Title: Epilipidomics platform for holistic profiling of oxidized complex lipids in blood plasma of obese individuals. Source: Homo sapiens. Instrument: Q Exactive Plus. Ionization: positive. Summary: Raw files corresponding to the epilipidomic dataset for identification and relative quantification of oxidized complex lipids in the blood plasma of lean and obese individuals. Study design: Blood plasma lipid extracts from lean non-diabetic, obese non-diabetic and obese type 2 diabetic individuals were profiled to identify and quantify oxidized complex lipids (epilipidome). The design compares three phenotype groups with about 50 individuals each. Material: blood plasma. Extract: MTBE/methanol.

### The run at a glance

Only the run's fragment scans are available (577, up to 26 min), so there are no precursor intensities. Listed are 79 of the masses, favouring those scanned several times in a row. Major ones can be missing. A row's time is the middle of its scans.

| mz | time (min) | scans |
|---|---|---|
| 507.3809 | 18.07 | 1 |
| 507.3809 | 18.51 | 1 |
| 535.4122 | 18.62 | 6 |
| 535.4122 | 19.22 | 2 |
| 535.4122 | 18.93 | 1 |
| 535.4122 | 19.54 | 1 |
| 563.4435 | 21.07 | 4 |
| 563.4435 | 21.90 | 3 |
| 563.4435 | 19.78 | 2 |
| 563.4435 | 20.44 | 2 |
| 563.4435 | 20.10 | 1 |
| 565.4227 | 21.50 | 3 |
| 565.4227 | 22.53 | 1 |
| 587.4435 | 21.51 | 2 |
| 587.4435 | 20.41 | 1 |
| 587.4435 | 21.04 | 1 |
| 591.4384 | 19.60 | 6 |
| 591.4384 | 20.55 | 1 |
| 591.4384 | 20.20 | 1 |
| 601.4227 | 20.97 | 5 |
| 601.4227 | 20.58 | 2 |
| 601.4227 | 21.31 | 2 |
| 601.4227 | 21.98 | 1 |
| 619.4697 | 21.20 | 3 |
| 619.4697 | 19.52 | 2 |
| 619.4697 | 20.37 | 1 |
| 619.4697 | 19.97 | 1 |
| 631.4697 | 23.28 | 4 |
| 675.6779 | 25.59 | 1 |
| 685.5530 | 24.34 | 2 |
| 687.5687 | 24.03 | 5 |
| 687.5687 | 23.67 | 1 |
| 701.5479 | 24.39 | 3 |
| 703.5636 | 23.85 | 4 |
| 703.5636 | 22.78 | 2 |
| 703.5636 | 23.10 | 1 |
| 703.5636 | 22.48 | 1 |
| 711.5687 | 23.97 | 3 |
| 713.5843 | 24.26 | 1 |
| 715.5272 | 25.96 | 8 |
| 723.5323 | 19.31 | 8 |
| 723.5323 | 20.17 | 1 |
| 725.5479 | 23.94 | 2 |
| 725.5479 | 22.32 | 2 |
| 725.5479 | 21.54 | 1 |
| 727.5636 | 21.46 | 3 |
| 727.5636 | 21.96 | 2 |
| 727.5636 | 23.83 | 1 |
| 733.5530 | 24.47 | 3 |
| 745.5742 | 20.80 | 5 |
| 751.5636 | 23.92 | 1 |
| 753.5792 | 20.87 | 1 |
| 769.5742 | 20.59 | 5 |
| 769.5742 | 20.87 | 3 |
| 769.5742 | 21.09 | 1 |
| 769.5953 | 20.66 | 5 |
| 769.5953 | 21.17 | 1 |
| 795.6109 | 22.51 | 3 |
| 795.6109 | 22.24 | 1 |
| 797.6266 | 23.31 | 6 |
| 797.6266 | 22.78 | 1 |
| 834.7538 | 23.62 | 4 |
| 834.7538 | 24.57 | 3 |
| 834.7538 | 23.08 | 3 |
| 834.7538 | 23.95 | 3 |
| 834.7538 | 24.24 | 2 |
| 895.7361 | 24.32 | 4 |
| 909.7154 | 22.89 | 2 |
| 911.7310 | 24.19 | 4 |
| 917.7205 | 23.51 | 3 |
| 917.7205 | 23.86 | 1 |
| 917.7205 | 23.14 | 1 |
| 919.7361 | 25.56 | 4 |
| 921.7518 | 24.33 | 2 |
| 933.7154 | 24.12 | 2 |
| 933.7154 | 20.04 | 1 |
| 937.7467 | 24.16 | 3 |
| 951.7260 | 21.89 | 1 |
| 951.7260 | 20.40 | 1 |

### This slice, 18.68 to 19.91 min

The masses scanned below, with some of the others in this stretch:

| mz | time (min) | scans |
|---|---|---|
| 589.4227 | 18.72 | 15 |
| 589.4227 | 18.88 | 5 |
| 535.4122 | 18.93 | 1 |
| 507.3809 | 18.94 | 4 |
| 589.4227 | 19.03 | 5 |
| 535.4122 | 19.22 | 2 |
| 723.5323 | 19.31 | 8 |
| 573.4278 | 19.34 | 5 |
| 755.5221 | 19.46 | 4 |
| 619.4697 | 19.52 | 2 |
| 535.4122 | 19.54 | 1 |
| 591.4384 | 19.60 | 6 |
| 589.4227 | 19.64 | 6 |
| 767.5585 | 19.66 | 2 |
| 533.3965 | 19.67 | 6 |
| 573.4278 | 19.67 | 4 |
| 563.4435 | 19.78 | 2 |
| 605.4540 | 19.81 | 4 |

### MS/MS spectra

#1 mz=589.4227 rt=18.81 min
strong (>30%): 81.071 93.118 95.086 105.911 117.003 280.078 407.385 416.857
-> Tentative composition C32H62O7P+. A better scan would help confirm this.

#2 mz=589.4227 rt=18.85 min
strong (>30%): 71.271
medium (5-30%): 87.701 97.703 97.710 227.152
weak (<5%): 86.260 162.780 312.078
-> Tentative composition C32H62O7P+. A better scan would help confirm this. Some main peaks are unassigned, so the spectrum may be mixed.

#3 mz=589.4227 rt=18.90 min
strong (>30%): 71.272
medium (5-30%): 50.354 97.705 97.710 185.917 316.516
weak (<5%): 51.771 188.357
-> Tentative composition C32H62O7P+. A better scan would help confirm this. Some main peaks are unassigned, so the spectrum may be mixed.

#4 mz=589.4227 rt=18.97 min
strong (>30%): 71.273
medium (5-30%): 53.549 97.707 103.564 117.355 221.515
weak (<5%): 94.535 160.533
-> Tentative composition C32H62O7P+. A better scan would help confirm this. Some main peaks are unassigned, so the spectrum may be mixed.

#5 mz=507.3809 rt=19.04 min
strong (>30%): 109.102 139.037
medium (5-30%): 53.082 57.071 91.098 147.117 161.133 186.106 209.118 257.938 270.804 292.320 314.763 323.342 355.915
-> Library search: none. Formula: undetermined. Small ions: 161.133 C12H17+, 147.117 C11H15+, 109.102 C8H13+.

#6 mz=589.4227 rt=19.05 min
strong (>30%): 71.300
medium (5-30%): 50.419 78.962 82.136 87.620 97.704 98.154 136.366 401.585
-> Tentative composition C32H62O7P+. A better scan would help confirm this. Some main peaks are unassigned, so the spectrum may be mixed.

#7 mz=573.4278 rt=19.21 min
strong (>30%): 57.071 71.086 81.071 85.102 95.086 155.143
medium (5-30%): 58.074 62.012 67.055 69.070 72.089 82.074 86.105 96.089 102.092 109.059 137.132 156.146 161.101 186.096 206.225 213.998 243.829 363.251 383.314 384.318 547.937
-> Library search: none. Formula: undetermined. Small ions: 95.086 C7H11+, 85.102 C6H13+, 81.071 C6H9+, 71.086 C5H11+, 67.055 C5H7+.

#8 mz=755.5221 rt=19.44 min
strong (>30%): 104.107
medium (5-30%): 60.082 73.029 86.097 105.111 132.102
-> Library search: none. Formula: undetermined. Small ions: 104.107 C5H14NO+, 86.097 C5H12N+, 73.029 C3H5O2+.

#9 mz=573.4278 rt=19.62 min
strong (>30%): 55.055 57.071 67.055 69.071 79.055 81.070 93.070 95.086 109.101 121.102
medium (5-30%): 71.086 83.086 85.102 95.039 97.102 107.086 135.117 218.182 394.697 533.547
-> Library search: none. Formula: undetermined. Small ions: 95.086 C7H11+, 93.070 C7H9+, 81.070 C6H9+, 79.055 C6H7+, 69.071 C5H9+.

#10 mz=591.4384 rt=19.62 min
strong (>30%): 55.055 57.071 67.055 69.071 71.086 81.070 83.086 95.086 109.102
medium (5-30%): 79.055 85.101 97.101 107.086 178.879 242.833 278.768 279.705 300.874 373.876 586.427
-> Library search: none. Tentative formulas, best first: C32H64O7P+, score 0.51. The first would be C32H63O7P as [M+H]+. Small ions: 109.102 C8H13+, 95.086 C7H11+, 81.070 C6H9+, 71.086 C5H11+, 69.071 C5H9+.

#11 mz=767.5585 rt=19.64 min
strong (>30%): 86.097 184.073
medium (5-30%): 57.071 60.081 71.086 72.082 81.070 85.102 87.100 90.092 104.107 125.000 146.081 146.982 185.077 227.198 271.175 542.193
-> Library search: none. Formula: undetermined. Small ions: 104.107 C5H14NO+, 86.097 C5H12N+, 85.102 C6H13+, 71.086 C5H11+, 60.081 C3H10N+.

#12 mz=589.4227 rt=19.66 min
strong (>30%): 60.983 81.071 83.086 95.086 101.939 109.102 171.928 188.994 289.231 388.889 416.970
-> Likely formula C32H63O8P ([M+H-H2O]+, ion C32H62O7P+). A better scan would help confirm this. Confidence 0.77.

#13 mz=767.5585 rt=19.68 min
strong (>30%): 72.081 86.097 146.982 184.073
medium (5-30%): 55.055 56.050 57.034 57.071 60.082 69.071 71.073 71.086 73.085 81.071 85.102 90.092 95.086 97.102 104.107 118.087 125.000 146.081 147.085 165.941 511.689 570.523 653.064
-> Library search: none. Formula: undetermined. Small ions: 104.107 C5H14NO+, 86.097 C5H12N+, 85.102 C6H13+, 72.081 C4H10N+, 71.086 C5H11+.

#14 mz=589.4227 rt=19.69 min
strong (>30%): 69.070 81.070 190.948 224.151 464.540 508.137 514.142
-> Tentative composition C32H62O7P+. A better scan would help confirm this.

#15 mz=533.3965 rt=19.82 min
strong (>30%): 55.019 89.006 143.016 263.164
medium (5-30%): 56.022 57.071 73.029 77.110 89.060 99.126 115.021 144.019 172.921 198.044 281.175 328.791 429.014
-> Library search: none. Formula: undetermined. Small ions: 89.060 C4H9O2+, 73.029 C3H5O2+.

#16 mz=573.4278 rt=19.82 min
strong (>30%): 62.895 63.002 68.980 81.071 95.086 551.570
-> Tentative composition C37H58NaO3+. A better scan would help confirm this. Some main peaks are unassigned, so the spectrum may be mixed.

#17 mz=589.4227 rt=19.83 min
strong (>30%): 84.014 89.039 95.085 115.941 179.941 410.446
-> Tentative composition C32H62O7P+. A better scan would help confirm this.

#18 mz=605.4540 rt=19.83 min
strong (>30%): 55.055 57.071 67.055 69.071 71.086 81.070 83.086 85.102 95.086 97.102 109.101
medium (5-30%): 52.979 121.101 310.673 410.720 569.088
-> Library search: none. Formula: undetermined. Small ions: 95.086 C7H11+, 83.086 C6H11+, 81.070 C6H9+, 71.086 C5H11+, 69.071 C5H9+.

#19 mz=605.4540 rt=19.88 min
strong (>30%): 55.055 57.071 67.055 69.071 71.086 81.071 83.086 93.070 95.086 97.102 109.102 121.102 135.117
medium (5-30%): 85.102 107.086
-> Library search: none. Formula: undetermined. Small ions: 109.102 C8H13+, 95.086 C7H11+, 81.071 C6H9+, 71.086 C5H11+, 69.071 C5H9+.

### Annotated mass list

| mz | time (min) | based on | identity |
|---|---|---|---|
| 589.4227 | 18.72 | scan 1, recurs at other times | tentatively C32H62O7P+ (perhaps background, or a peak's tail) |
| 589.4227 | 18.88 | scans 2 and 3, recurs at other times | tentatively C32H62O7P+ (the spectrum may be mixed) (perhaps background, or a peak's tail) |
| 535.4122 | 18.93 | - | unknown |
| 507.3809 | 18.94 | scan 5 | unknown |
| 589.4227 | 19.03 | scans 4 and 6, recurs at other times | tentatively C32H62O7P+ (the spectrum may be mixed) (perhaps background, or a peak's tail) |
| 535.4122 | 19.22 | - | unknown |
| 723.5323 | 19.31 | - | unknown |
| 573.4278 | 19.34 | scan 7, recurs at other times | unknown (perhaps background, or a peak's tail) |
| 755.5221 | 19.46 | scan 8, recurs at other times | unknown (perhaps background, or a peak's tail) |
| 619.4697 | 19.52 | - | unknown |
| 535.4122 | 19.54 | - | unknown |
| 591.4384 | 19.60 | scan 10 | unknown |
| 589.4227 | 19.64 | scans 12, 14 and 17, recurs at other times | probably C32H63O8P [M+H-H2O]+ (perhaps background, or a peak's tail) |
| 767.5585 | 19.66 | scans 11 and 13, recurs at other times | unknown (perhaps background, or a peak's tail) |
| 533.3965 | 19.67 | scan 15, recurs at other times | unknown (perhaps background, or a peak's tail) |
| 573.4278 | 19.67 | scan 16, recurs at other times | tentatively C37H58NaO3+ (the spectrum may be mixed) (perhaps background, or a peak's tail) |
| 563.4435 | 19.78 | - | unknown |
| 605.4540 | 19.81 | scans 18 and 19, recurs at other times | unknown (perhaps background, or a peak's tail) |